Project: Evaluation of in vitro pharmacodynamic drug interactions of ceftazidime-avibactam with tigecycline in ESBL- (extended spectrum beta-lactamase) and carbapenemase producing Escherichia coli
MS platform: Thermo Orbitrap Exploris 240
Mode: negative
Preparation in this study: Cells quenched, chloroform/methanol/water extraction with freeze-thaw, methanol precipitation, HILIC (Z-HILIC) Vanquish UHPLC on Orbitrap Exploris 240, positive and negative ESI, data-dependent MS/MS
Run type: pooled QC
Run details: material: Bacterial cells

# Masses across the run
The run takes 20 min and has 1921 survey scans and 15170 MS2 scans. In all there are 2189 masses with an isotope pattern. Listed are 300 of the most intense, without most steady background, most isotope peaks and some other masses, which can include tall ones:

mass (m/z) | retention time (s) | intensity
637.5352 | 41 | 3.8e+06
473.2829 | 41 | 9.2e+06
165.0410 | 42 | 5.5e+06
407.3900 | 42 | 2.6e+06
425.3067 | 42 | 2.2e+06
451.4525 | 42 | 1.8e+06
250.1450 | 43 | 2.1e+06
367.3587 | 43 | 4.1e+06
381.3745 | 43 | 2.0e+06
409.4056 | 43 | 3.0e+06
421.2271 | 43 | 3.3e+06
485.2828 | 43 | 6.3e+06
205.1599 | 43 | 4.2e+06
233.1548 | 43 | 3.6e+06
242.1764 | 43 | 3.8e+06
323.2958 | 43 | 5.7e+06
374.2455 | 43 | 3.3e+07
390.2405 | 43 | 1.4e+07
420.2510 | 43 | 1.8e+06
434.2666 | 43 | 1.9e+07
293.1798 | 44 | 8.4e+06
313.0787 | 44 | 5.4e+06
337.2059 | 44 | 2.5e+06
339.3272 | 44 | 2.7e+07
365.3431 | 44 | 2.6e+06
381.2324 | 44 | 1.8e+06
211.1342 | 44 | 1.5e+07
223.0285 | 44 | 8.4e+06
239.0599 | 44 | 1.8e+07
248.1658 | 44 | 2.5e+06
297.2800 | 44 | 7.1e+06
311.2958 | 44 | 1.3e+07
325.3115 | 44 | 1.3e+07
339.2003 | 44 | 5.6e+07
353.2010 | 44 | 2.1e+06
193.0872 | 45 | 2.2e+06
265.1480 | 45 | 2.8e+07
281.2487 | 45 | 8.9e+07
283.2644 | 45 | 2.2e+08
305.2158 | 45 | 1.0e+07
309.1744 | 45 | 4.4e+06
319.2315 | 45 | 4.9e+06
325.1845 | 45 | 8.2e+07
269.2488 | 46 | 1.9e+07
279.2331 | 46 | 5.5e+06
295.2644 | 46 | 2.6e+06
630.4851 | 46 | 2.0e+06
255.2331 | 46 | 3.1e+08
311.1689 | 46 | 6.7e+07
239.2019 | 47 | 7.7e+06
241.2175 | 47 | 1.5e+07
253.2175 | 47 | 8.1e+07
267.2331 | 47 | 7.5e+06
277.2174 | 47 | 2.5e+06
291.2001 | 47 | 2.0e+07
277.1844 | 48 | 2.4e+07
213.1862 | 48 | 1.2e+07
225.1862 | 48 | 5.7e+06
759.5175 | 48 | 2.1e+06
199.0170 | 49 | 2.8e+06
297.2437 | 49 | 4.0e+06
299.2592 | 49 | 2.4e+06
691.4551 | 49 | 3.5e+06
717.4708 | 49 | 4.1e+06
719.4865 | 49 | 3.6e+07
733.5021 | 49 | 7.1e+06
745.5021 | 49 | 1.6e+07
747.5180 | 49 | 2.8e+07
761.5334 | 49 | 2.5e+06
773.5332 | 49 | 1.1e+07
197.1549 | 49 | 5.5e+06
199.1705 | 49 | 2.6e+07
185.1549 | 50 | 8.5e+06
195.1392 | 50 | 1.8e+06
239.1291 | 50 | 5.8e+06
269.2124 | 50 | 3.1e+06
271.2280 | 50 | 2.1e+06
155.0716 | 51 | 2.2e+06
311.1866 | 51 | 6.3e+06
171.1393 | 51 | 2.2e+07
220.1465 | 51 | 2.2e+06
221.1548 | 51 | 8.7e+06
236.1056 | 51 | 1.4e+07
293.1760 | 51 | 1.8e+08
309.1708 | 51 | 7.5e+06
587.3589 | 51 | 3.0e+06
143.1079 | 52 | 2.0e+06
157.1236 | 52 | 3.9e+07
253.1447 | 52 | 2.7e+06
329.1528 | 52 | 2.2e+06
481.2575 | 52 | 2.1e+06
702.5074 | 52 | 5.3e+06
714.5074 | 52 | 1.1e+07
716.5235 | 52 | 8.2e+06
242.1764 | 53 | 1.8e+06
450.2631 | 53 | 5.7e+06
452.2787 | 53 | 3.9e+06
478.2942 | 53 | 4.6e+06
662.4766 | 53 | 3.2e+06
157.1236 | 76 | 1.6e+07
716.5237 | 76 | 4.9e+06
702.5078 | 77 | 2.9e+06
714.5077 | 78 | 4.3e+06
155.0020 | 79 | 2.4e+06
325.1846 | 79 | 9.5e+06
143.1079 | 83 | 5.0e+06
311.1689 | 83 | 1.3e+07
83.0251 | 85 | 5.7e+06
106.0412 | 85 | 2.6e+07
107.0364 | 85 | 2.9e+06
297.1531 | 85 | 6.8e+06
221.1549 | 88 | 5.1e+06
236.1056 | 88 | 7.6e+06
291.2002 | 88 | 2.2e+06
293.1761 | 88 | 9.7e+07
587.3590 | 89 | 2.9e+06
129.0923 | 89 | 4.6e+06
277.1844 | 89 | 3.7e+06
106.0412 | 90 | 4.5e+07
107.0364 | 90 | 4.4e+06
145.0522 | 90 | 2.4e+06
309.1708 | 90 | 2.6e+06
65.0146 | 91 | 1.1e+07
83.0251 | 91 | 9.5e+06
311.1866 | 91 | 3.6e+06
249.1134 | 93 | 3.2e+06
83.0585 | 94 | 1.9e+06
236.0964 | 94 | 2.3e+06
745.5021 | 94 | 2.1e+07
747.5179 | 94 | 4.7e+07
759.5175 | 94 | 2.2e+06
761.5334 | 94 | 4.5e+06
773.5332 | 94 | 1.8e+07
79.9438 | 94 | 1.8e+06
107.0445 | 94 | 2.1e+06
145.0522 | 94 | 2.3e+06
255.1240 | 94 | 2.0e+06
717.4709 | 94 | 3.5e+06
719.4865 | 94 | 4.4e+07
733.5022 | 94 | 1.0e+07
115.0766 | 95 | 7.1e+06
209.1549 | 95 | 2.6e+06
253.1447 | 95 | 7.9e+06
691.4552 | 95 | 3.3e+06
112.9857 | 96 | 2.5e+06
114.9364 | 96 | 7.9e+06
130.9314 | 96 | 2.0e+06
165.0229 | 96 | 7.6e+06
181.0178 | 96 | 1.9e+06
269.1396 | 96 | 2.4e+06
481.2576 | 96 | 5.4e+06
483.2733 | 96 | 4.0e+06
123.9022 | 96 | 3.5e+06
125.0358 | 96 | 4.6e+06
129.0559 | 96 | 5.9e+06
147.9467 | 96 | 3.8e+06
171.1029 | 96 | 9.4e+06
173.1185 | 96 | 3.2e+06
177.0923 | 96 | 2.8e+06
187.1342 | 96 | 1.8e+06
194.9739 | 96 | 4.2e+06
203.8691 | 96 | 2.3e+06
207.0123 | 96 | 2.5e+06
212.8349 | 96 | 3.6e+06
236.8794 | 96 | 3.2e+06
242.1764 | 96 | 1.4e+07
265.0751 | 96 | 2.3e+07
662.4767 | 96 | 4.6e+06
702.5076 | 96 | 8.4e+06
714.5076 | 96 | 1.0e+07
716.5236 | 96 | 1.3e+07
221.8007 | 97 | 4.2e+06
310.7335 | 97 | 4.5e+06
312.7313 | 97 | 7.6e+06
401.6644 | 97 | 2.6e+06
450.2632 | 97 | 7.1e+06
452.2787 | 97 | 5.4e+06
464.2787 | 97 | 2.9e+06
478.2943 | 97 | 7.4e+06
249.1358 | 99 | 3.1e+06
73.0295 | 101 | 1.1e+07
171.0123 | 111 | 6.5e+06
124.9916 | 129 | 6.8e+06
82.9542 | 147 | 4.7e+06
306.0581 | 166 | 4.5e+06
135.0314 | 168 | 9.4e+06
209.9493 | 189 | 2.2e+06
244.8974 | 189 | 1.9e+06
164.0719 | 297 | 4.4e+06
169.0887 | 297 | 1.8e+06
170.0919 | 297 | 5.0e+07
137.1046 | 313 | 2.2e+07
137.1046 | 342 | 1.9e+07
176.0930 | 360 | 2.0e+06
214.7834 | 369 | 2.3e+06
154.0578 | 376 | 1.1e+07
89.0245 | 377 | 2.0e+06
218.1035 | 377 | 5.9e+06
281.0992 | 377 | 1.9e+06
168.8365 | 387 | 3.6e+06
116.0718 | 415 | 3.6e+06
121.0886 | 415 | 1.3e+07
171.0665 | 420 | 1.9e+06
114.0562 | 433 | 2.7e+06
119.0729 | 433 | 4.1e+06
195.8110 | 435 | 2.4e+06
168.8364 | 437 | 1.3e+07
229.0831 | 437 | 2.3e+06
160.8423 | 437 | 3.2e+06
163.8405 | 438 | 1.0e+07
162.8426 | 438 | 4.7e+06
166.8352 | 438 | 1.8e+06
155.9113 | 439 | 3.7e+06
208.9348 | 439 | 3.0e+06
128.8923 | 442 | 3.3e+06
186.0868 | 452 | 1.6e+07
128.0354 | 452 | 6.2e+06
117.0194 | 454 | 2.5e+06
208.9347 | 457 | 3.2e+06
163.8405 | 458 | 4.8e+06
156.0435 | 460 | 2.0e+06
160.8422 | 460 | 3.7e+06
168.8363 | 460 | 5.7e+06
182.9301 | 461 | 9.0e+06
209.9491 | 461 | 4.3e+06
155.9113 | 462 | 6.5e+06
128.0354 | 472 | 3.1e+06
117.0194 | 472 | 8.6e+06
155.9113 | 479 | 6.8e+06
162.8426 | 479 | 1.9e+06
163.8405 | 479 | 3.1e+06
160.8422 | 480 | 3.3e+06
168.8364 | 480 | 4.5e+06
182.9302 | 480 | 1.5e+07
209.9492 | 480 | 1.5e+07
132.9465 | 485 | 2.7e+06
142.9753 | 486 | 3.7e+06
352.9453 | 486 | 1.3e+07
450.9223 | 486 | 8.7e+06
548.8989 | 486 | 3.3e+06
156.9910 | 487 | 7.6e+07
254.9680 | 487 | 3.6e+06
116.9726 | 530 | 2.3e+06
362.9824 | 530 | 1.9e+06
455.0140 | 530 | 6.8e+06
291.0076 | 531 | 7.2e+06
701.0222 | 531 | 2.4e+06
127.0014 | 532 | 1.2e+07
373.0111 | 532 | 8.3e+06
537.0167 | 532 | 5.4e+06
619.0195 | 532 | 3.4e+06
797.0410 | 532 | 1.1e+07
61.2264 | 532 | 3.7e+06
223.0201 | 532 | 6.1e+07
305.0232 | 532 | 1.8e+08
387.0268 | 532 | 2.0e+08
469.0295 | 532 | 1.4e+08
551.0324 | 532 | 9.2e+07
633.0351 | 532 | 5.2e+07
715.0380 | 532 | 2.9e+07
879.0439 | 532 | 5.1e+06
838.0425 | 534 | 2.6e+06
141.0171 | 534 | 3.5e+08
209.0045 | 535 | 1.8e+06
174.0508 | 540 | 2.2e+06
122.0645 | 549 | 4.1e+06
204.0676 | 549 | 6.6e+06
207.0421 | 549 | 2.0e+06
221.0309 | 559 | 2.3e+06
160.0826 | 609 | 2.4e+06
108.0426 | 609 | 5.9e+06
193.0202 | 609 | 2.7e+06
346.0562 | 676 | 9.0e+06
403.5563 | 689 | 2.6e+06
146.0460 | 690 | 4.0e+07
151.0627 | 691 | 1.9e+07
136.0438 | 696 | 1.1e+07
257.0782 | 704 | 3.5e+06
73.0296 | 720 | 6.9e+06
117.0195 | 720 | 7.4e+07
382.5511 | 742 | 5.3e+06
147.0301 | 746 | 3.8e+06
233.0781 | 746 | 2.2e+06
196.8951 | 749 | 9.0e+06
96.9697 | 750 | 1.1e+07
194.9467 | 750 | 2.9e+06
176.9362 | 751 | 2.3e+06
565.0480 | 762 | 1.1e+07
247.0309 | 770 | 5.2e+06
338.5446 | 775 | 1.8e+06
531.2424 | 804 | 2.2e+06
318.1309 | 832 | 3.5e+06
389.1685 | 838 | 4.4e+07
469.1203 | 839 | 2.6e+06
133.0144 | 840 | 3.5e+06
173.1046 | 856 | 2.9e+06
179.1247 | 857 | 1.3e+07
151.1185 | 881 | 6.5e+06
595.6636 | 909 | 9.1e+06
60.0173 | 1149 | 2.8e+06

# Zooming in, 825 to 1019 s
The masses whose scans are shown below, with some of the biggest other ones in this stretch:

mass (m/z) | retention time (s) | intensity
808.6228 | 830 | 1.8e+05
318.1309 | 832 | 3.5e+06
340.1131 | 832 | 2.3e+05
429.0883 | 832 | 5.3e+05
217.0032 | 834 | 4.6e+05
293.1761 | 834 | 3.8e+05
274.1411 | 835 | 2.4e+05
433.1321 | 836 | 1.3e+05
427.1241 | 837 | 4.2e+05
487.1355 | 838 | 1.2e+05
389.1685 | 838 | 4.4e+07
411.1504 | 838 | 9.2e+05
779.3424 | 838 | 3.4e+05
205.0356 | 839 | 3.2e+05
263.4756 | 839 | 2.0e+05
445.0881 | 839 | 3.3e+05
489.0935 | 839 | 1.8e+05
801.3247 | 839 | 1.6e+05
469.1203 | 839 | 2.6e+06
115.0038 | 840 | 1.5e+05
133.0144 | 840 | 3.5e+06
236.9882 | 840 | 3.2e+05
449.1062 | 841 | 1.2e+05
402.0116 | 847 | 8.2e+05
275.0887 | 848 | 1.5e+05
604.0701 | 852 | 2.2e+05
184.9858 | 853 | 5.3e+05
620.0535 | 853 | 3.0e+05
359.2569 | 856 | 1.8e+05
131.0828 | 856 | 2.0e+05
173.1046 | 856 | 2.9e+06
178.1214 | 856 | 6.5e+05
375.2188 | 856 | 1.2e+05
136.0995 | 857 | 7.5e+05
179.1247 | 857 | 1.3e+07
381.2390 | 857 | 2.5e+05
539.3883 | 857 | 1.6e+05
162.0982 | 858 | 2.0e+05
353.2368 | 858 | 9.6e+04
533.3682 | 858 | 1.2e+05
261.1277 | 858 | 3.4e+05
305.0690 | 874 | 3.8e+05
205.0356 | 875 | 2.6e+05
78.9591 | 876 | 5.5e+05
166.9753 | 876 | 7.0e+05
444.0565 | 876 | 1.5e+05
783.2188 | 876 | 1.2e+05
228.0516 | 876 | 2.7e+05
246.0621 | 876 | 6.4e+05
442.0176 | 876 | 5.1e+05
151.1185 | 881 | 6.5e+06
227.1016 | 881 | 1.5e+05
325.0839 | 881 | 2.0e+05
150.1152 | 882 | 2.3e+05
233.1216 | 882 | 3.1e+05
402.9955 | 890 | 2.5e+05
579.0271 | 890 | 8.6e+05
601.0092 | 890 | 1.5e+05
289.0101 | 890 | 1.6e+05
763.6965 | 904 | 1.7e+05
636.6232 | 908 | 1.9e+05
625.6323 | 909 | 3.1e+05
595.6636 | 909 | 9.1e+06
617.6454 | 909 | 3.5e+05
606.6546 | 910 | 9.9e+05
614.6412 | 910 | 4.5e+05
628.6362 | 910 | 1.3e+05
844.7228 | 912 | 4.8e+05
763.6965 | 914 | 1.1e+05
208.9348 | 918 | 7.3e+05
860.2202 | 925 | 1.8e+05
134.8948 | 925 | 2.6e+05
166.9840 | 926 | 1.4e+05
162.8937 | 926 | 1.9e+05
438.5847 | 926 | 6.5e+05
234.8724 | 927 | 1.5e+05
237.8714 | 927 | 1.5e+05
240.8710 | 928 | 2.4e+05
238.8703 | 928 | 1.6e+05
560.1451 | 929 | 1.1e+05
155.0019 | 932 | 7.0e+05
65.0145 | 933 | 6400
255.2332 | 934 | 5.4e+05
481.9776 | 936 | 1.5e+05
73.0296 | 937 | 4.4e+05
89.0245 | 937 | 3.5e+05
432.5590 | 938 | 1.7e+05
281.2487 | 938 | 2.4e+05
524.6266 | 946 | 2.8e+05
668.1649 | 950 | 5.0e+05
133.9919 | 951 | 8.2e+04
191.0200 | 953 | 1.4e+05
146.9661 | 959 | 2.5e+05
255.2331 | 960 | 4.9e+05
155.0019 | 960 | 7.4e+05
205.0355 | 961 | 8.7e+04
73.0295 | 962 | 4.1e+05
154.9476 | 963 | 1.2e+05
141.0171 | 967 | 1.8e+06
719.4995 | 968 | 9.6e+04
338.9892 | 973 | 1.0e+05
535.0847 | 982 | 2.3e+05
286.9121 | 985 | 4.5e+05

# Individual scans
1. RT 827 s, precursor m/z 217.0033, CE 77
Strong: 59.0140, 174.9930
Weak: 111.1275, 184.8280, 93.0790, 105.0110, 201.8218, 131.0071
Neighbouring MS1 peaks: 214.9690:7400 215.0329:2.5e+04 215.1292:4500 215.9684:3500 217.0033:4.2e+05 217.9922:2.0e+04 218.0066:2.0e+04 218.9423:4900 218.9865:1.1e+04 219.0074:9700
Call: Losses from the precursor: C2H2O to 174.9930. Ranked ion formulas (unconfirmed): C4H11O6P2- 0.35.

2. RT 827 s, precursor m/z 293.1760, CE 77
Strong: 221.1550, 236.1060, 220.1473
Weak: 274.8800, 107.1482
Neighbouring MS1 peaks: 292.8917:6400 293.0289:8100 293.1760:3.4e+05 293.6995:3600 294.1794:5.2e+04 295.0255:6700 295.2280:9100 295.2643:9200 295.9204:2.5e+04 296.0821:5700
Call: Ranked ion formulas (unconfirmed): C17H25O4- 0.90.

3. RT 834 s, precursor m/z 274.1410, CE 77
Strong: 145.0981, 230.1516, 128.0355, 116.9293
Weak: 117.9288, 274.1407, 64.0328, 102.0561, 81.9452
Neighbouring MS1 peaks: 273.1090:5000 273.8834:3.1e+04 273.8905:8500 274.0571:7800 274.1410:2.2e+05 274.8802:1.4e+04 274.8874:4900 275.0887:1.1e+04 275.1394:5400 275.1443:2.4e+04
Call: Composition C11H20N3O5-; not identified further. Likely class: Carboxylic acids and derivatives.
Annotated peaks:
64.0328 = C5H4-•
102.0561 = C4H8NO2- loss of C7H12N2O3
128.0355 = C5H6NO3- loss of C6H14N2O2
145.0981 = C6H13N2O2- loss of C5H7NO3
230.1516 = C10H20N3O3- loss of CO2
274.1407 = C11H20N3O5- precursor

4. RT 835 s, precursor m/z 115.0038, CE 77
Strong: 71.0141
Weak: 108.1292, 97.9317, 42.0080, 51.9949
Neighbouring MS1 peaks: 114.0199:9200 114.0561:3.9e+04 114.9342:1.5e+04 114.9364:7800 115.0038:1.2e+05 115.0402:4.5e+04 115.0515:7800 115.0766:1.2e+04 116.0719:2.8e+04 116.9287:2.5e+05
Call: Ion C4H3O4-, likely [M-H]- of C4H4O4; structure open.
Annotated peaks:
51.9949 = C3O-•
71.0141 = C3H3O2- loss of CO2
Ranked candidates for C4H4O4 [M-H]-:
Fumaric acid, O=C(O)C=CC(=O)O (0.48)
2-oxooxetane-3-carboxylic acid, O=C(O)C1COC1=O (0.10)
2-methyl-3-oxooxirane-2-carboxylic acid, CC1(C(=O)O)OC1=O (0.06)
none of these (0.36)

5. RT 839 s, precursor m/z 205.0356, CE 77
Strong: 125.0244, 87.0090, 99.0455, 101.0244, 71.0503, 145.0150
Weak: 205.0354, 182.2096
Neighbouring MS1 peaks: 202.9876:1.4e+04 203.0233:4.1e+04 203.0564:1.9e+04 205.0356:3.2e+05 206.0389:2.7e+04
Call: Neutral formula C7H10O7 ([M-H]-); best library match 2-methylcitrate, SMILES CC(C(=O)O)C(O)(CC(=O)O)C(=O)O. Compound class: Carboxylic acids and derivatives.
Annotated peaks:
71.0503 = C4H7O- loss of C3H2O6
87.0090 = C3H3O3- loss of C4H6O4
99.0455 = C5H7O2- loss of C2H2O5
101.0244 = C4H5O3- loss of C3H4O4
125.0244 = C6H5O3- loss of CH4O4
205.0354 = C7H9O7- precursor

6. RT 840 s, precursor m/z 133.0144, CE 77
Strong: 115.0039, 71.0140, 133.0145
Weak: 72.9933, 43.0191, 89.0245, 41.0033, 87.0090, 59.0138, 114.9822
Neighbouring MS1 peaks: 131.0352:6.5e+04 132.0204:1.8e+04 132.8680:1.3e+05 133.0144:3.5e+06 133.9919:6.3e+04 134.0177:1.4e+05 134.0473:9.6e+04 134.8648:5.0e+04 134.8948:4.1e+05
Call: [M-H]- of Malic acid (C4H6O5); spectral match. O=C(O)CC(O)C(=O)O. Compound class: Organic acids and derivatives > Hydroxy acids and derivatives.
Annotated peaks:
41.0033 = C2HO- loss of C2H4O4
43.0191 = C2H3O- loss of C2H2O4
59.0138 = C2H3O2- acetate or sugar cross-ring ion
71.0140 = C3H3O2- loss of CH2O3
72.9933 = C2HO3- loss of C2H4O2
87.0090 = C3H3O3- loss of CH2O2
89.0245 = C3H5O3- loss of CO2
115.0039 = C4H3O4- loss of H2O
133.0145 = C4H5O5- precursor

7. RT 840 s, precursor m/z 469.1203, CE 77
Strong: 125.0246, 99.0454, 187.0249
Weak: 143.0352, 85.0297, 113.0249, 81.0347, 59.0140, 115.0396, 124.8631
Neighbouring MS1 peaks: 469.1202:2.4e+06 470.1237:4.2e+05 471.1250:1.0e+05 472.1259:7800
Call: Tentative composition C17H25O15-. Likely class: Organooxygen compounds.
Annotated peaks:
81.0347 = C5H5O-
85.0297 = C4H5O2-
99.0454 = C5H7O2-
113.0249 = C5H5O3-
125.0246 = C6H5O3-
143.0352 = C6H7O4-
187.0249 = C7H7O6-

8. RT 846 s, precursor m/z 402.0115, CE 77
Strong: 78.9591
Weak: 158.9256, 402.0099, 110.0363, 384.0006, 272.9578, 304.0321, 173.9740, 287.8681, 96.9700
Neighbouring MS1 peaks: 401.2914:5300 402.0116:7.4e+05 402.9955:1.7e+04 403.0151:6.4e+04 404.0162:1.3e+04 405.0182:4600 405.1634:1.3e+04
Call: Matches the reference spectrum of Cytidine 5'-diphosphate. Formula C9H15N3O11P2, ion [M-H]-, structure N=c1ccn(C2OC(COP(=O)(O)OP(=O)(O)O)C(O)C2O)c(O)n1. Compound class: Nucleosides, nucleotides, and analogues > Pyrimidine nucleotides.
Annotated peaks:
78.9591 = O3P- metaphosphate
96.9700 = H2O4P- dihydrogen phosphate
110.0363 = C4H4N3O- (piece *n1ccc(=N)nc1O)
272.9578 = C5H7O9P2- loss of C4H7N3O2
402.0099 = C9H14N3O11P2- precursor

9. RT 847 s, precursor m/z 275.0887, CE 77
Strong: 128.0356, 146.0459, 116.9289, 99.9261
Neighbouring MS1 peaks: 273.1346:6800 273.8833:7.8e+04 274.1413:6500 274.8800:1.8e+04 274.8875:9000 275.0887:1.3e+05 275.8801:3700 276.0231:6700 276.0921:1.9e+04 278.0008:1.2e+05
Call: Composition C10H15N2O7-; not identified further. Likely class: Carboxylic acids and derivatives.
Annotated peaks:
128.0356 = C5H6NO3- loss of C5H9NO4
146.0459 = C5H8NO4- loss of C5H7NO3

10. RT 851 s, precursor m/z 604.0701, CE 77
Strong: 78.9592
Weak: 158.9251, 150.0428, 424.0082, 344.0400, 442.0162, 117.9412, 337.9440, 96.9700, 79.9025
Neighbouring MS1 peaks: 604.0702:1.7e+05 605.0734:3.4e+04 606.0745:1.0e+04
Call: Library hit: Guanosine diphosphate mannose; C16H25N5O16P2; [M-H]-; N=c1nc(O)c2ncn(C3OC(COP(=O)(O)OP(=O)(O)OC4OC(CO)C(O)C(O)C4O)C(O)C3O)c2[nH]1. Isomers are not excluded. (Purine nucleotides).
Annotated peaks:
78.9592 = O3P-
150.0428 = C5H4N5O-

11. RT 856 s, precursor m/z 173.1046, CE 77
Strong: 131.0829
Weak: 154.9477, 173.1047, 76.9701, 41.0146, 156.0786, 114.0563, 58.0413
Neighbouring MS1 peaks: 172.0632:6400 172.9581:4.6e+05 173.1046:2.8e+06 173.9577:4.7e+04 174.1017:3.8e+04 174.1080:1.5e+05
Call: Composition C6H13N4O2-; not identified further. Likely class: Carboxylic acids and derivatives.
Annotated peaks:
131.0829 = C5H11N2O2- loss of CH2N2
173.1047 = C6H13N4O2- precursor

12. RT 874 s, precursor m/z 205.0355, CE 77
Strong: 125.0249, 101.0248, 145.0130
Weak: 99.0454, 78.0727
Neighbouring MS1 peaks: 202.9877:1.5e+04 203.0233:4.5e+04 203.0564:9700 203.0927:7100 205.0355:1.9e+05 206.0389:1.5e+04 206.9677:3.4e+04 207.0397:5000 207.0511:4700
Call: Composition C7H9O7-; not identified further. Likely class: Carboxylic acids and derivatives.
Annotated peaks:
99.0454 = C5H7O2- loss of C2H2O5
101.0248 = C4H5O3- loss of C3H4O4
125.0249 = C6H5O3- loss of CH4O4

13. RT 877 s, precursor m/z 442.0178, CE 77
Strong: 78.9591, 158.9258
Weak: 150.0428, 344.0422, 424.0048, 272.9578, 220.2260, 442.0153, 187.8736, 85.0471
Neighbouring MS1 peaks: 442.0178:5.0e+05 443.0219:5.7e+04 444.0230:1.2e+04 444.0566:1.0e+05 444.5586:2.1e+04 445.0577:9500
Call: Level 2: Guanosine diphosphate | C10H15N5O11P2 | [M-H]- | Nc1nc(=O)c2ncn(C3OC(COP(=O)(O)OP(=O)(O)O)C(O)C3O)c2[nH]1. Belongs to Purine nucleotides.
Annotated peaks:
78.9591 = O3P- metaphosphate
150.0428 = C5H4N5O- (piece *n1cnc2c(=O)nc(N)[nH]c21)
442.0153 = C10H14N5O11P2- precursor

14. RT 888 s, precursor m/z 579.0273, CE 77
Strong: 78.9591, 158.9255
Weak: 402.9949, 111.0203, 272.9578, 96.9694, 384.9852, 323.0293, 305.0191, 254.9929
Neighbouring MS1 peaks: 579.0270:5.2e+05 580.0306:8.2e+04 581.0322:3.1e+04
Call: Putatively Uridine 5'-diphosphoglucuronic acid (C15H22N2O18P2, [M-H]-): O=C(O)C1OC(OP(=O)(O)OP(=O)(O)OCC2OC(n3ccc(O)nc3=O)C(O)C2O)C(O)C(O)C1O Regioisomers cannot be ruled out by MS2. Compound class: Nucleosides, nucleotides, and analogues > Pyrimidine nucleotides.
Annotated peaks:
78.9591 = O3P-
96.9694 = H2O4P-
111.0203 = C4H3N2O2-
323.0293 = C9H12N2O9P-
402.9949 = C9H13N2O12P2- loss of C6H8O6

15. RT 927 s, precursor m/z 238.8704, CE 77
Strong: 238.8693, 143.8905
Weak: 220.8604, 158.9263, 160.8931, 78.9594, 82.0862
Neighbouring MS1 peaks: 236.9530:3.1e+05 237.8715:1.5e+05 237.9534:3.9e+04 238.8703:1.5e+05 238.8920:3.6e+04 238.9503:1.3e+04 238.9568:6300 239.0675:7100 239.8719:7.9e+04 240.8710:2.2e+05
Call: Reads as inorganic or metal-containing ion.

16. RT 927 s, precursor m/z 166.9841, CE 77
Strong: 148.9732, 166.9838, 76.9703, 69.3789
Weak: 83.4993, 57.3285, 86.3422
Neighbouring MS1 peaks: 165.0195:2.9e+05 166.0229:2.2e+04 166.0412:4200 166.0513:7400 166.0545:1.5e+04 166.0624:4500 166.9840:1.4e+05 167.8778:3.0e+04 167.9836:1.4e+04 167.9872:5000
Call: Reads as inorganic or metal-containing ion.

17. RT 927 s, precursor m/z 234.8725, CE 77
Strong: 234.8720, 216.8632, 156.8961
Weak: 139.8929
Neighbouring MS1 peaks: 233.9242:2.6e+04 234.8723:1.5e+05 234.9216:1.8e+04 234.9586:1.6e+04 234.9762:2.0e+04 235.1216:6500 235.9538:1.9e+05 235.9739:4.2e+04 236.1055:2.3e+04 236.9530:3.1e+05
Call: Reads as inorganic or metal-containing ion.

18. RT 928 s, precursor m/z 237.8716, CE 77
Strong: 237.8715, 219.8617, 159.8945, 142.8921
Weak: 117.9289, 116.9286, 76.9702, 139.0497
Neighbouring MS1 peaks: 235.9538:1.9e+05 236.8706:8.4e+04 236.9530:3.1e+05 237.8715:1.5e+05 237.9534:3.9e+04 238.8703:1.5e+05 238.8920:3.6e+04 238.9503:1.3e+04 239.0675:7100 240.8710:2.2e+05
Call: Reads as inorganic or metal-containing ion.

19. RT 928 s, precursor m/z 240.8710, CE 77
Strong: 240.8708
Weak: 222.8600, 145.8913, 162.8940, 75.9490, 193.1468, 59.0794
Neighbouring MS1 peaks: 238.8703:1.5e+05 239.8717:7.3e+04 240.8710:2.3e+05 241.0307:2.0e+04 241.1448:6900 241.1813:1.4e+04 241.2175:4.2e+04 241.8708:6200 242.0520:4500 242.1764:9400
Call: Reads as inorganic or metal-containing ion. A better scan would help confirm this.

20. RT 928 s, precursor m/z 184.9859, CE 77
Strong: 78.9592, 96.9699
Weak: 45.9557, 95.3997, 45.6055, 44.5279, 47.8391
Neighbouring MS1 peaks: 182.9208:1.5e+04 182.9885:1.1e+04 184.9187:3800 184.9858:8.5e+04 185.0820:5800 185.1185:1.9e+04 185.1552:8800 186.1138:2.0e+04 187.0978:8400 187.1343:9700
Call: Ion C3H6O7P-, likely [M-H]- of C3H7O7P; structure open.
Annotated peaks:
78.9592 = O3P- loss of C3H6O4
96.9699 = H2O4P- loss of C3H4O3
Ranked candidates for C3H7O7P [M-H]-:
2-phosphoglyceric acid, O=C(O)C(CO)OP(=O)(O)O (0.29)
3-phosphoglyceric acid, O=C(O)C(O)COP(=O)(O)O (0.29)
phosphono 2,3-dihydroxypropanoate, O=C(OP(=O)(O)O)C(O)CO (0.10)
none of these (0.32)

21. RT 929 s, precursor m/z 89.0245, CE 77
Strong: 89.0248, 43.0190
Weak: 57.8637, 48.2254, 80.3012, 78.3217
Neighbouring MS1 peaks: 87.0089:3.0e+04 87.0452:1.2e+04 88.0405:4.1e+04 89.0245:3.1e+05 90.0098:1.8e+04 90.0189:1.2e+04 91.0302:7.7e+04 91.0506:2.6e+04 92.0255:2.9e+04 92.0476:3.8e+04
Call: Composition C3H5O3-; not identified further. A better scan would help confirm this.
Annotated peaks:
43.0190 = C2H3O- loss of CH2O2
89.0248 = C3H5O3- precursor

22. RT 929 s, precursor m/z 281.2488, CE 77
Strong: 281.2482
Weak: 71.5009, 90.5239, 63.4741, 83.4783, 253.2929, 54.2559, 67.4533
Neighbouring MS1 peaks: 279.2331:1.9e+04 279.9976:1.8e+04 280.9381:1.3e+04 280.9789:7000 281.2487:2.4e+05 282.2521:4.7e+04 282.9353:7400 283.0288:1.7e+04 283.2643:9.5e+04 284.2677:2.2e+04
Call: Composition C18H33O2-; not identified further. A better scan would help confirm this.

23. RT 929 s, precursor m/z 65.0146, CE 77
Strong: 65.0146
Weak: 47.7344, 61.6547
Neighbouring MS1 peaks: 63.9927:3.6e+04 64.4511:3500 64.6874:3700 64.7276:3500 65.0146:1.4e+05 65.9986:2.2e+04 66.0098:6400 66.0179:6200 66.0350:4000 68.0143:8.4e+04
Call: Composition C3HN2-; not identified further. A better scan would help confirm this.

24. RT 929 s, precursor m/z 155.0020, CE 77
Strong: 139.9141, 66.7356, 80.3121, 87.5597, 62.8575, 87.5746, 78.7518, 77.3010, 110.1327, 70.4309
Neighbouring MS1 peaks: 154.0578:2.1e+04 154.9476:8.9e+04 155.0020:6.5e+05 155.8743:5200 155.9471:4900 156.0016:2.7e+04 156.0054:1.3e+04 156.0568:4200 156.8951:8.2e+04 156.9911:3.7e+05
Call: Tentative composition C3H7O5S-. A better scan would help confirm this. Some main peaks are unassigned, so the spectrum may be mixed.

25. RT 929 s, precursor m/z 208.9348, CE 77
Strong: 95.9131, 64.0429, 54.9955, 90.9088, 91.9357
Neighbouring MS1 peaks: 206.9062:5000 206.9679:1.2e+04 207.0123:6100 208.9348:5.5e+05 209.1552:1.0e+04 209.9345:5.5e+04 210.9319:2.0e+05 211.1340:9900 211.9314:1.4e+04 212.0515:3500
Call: Reads as inorganic or metal-containing ion.

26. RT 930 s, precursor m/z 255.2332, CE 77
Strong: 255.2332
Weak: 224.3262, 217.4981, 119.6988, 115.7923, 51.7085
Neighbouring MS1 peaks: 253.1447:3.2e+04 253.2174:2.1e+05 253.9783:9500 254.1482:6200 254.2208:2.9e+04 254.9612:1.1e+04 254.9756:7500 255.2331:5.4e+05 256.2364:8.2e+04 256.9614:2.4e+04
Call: Composition C16H31O2-; not identified further. A better scan would help confirm this.

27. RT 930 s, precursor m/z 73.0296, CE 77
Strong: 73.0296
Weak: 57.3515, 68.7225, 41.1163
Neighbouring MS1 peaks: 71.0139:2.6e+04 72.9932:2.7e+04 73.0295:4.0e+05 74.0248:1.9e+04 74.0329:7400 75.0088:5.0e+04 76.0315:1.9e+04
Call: Tentative composition C3H5O2-. A better scan would help confirm this.

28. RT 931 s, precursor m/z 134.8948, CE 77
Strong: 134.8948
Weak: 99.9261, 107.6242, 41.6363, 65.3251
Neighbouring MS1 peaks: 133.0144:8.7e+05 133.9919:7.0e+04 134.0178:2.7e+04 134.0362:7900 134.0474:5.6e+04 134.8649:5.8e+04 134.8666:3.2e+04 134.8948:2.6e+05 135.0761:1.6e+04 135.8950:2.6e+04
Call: Reads as inorganic or metal-containing ion. A better scan would help confirm this.

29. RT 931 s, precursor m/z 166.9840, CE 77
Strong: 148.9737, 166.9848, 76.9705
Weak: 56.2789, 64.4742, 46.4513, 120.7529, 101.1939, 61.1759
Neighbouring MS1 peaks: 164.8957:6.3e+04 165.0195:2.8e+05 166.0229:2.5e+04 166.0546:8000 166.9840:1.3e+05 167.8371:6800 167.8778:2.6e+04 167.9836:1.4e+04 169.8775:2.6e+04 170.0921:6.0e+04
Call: Reads as inorganic or metal-containing ion.

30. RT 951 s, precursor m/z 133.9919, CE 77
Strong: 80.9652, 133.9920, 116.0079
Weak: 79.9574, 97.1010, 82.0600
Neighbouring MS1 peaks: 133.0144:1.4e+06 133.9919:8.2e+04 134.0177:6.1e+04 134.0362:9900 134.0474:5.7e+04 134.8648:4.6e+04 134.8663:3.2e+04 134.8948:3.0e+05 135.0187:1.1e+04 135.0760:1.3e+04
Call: Tentatively 2-cyanoethanesulfonic acid, N#CCCS(=O)(=O)O or a related isomer (C3H5NO3S, [M-H]-). Likely class: Organic sulfonic acids and derivatives. The spectrum may be mixed.
Annotated peaks:
80.9652 = HO3S- loss of C3H3N
133.9920 = C3H4NO3S- precursor
Ranked candidates for C3H5NO3S [M-H]-:
2-cyanoethanesulfonic acid, N#CCCS(=O)(=O)O (0.44)
none of these (0.56)

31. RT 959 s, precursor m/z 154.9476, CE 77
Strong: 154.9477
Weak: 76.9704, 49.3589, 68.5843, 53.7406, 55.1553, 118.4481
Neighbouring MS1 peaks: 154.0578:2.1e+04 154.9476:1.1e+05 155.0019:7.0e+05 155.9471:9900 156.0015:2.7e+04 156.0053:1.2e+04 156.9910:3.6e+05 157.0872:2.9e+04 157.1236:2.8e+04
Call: Tentative composition C2H3O4S2-. A better scan would help confirm this. The spectrum may be mixed.

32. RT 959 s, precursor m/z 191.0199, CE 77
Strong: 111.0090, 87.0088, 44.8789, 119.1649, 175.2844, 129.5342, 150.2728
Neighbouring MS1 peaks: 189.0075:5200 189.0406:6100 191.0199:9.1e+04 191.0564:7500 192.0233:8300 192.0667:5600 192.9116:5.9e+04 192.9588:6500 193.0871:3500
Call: Composition C6H7O7-; not identified further. A better scan would help confirm this. Some main peaks are unassigned, so the spectrum may be mixed.

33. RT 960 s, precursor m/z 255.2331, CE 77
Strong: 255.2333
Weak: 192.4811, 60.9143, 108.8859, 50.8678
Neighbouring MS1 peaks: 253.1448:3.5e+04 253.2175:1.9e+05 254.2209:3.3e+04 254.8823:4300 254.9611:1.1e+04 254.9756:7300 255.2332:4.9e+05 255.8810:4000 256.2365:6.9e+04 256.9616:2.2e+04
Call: Composition C16H31O2-; not identified further. A better scan would help confirm this.

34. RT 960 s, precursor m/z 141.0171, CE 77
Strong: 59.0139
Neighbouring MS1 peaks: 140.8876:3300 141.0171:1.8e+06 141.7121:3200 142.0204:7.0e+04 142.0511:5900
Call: Tentative composition C4H6NaO4-. Another ion of the same compound would help confirm this.
Annotated peaks:
59.0139 = C2H3O2- loss of C2H3NaO2

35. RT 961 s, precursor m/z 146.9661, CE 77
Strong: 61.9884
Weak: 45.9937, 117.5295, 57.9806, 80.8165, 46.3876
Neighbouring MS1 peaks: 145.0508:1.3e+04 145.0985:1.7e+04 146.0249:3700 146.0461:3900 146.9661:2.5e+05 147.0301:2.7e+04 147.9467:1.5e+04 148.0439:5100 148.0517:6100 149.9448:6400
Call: Reads as inorganic or metal-containing ion. A better scan would help confirm this.

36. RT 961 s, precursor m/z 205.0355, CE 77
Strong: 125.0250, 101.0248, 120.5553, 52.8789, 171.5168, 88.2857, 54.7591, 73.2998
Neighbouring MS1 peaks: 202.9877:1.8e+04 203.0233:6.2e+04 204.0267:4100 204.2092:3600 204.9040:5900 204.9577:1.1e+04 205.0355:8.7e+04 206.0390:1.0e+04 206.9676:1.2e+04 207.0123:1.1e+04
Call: Ion C7H9O7-, likely [M-H]- of C7H10O7; structure open. Some main peaks are unassigned, so the spectrum may be mixed.

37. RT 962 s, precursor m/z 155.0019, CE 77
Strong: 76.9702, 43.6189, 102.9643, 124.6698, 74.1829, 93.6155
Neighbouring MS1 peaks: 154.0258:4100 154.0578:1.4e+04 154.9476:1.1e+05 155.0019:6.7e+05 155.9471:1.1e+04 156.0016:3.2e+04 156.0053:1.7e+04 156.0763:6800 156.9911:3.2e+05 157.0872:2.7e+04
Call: Tentative composition C3H7O5S-. A better scan would help confirm this.

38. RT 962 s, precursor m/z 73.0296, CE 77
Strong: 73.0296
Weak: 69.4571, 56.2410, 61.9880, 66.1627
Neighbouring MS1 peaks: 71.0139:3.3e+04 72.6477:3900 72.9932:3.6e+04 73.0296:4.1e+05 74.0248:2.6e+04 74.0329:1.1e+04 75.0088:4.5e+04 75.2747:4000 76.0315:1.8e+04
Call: Tentative composition C3H5O2-. A better scan would help confirm this.

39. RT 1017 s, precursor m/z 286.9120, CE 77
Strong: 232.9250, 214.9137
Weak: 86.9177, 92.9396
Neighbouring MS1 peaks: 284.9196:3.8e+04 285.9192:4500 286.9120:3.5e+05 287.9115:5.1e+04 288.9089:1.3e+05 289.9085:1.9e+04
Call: Reads as inorganic or metal-containing ion.

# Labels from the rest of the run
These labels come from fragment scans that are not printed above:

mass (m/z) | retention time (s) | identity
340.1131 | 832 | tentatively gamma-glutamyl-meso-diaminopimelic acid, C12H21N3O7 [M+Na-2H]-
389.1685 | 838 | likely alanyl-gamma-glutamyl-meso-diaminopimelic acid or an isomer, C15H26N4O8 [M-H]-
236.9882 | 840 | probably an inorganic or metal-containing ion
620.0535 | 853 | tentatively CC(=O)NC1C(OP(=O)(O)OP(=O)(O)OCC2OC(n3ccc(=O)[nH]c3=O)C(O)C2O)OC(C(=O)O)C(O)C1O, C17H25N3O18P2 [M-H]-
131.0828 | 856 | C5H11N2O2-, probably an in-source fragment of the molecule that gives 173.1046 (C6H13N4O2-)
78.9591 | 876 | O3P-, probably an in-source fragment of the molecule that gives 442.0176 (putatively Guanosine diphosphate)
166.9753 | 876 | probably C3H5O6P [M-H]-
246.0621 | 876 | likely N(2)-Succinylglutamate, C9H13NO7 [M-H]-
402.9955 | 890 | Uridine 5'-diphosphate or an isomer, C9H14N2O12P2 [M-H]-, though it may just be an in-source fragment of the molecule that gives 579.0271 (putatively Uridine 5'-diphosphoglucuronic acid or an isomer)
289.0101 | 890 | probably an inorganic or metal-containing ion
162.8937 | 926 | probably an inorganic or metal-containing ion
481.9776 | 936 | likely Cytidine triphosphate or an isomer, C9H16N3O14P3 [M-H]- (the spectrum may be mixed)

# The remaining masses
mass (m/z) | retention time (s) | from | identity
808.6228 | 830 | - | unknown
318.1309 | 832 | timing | probably [M-H]- of the molecule that gives 340.1131 (tentatively gamma-glutamyl-meso-diaminopimelic acid)
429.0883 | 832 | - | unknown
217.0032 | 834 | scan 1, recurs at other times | unknown (perhaps background, or a peak's tail)
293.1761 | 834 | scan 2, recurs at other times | unknown (perhaps background, or a peak's tail)
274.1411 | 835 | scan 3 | C11H20N3O5-
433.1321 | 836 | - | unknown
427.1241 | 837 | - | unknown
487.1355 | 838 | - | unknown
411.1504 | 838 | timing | probably [M+Na-2H]- of the molecule that gives 389.1685 (C15H26N4O8)
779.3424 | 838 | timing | probably [2M-H]- of the molecule that gives 389.1685 (C15H26N4O8)
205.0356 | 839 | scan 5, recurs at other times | putatively 2-methylcitrate, C7H10O7 [M-H]- (perhaps background, or a peak's tail)
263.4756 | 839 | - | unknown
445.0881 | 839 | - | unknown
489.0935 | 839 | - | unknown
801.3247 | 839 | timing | probably [2M+Na-2H]- of the molecule that gives 389.1685 (C15H26N4O8)
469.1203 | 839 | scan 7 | tentatively C17H25O15-
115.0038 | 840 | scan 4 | probably C4H4O4 [M-H]-
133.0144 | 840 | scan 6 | putatively Malic acid, C4H6O5 [M-H]-
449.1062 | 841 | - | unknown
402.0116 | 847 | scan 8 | putatively Cytidine 5'-diphosphate, C9H15N3O11P2 [M-H]-
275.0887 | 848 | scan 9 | C10H15N2O7-
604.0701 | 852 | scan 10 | putatively Guanosine diphosphate mannose or an isomer, C16H25N5O16P2 [M-H]-
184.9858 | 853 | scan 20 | probably C3H7O7P [M-H]-
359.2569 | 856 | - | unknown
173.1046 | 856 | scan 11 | C6H13N4O2-
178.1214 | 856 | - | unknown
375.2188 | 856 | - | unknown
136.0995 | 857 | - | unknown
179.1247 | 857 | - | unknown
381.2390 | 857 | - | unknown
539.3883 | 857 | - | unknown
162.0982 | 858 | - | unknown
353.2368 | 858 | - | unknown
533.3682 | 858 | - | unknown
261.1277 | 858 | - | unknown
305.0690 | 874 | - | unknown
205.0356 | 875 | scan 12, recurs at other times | C7H9O7- (perhaps background, or a peak's tail)
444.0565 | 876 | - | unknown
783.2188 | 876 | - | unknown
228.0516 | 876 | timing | probably [M-H-H2O]- of the molecule that gives 246.0621 (likely N(2)-Succinylglutamate)
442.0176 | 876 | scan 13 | putatively Guanosine diphosphate, C10H15N5O11P2 [M-H]-
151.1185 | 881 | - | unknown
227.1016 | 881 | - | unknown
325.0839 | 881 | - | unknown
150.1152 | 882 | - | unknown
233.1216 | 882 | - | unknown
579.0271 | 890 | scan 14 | putatively Uridine 5'-diphosphoglucuronic acid or an isomer, C15H22N2O18P2 [M-H]-
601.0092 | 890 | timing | probably [M+Na-2H]- of the molecule that gives 579.0271 (putatively Uridine 5'-diphosphoglucuronic acid or an isomer)
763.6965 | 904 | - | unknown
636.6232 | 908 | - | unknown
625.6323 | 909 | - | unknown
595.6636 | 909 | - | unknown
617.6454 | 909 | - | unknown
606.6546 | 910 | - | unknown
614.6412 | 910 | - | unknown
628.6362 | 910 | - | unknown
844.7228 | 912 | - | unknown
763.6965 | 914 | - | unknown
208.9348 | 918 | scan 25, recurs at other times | probably an inorganic or metal-containing ion (perhaps background, or a peak's tail)
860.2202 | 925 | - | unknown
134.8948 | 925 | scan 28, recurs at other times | probably an inorganic or metal-containing ion (perhaps background, or a peak's tail)
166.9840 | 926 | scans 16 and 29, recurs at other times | probably an inorganic or metal-containing ion (perhaps background, or a peak's tail)
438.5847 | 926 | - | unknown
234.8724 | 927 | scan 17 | probably an inorganic or metal-containing ion
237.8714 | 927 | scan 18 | probably an inorganic or metal-containing ion
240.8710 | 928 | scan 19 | probably an inorganic or metal-containing ion
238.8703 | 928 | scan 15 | probably an inorganic or metal-containing ion
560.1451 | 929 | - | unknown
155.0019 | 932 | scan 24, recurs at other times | tentatively C3H7O5S- (the spectrum may be mixed) (perhaps background, or a peak's tail)
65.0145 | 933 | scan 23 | probably C3HN2-
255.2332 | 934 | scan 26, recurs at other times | probably C16H31O2- (perhaps background, or a peak's tail)
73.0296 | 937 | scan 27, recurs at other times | tentatively C3H5O2- (perhaps background, or a peak's tail)
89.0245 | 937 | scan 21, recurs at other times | probably C3H5O3- (perhaps background, or a peak's tail)
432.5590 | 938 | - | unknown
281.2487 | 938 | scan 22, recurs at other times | probably C18H33O2- (perhaps background, or a peak's tail)
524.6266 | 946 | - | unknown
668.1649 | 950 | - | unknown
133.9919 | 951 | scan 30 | tentatively 2-cyanoethanesulfonic acid or an isomer, C3H5NO3S [M-H]- (the spectrum may be mixed)
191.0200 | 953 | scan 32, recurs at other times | probably C6H7O7- (the spectrum may be mixed) (perhaps background, or a peak's tail)
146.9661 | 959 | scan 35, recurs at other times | probably an inorganic or metal-containing ion (perhaps background, or a peak's tail)
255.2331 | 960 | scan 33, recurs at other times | probably C16H31O2- (perhaps background, or a peak's tail)
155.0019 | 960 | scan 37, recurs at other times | tentatively C3H7O5S- (perhaps background, or a peak's tail)
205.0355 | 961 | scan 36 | probably C7H10O7 [M-H]- (the spectrum may be mixed)
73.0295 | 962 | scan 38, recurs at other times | tentatively C3H5O2- (perhaps background, or a peak's tail)
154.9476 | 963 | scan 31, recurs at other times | tentatively C2H3O4S2- (the spectrum may be mixed) (perhaps background, or a peak's tail)
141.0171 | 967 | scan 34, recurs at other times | tentatively C4H6NaO4- (perhaps background, or a peak's tail)
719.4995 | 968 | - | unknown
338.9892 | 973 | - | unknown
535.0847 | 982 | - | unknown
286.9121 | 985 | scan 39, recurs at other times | probably an inorganic or metal-containing ion (perhaps background, or a peak's tail)

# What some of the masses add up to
- At 832 s, 2 masses probably come from one molecule, tentatively gamma-glutamyl-meso-diaminopimelic acid (C12H21N3O7): 340.1131 [M+Na-2H]- and 318.1309 [M-H]-.
- At 838 s, 4 masses probably come from one molecule, likely alanyl-gamma-glutamyl-meso-diaminopimelic acid or an isomer (C15H26N4O8): 389.1685 [M-H]-, 411.1504 [M+Na-2H]-, 779.3424 [2M-H]- and 801.3247 [2M+Na-2H]-.
- At 876 s, 2 masses probably come from one molecule, putatively Guanosine diphosphate (C10H15N5O11P2): 442.0176 [M-H]- and 78.9591 fragment.
- At 876 s, 2 masses probably come from one molecule, likely N(2)-Succinylglutamate (C9H13NO7): 246.0621 [M-H]- and 228.0516 [M-H-H2O]-.
- At 890 s, 2 masses probably come from one molecule, putatively Uridine 5'-diphosphoglucuronic acid or an isomer (C15H22N2O18P2): 579.0271 [M-H]- and 601.0092 [M+Na-2H]-.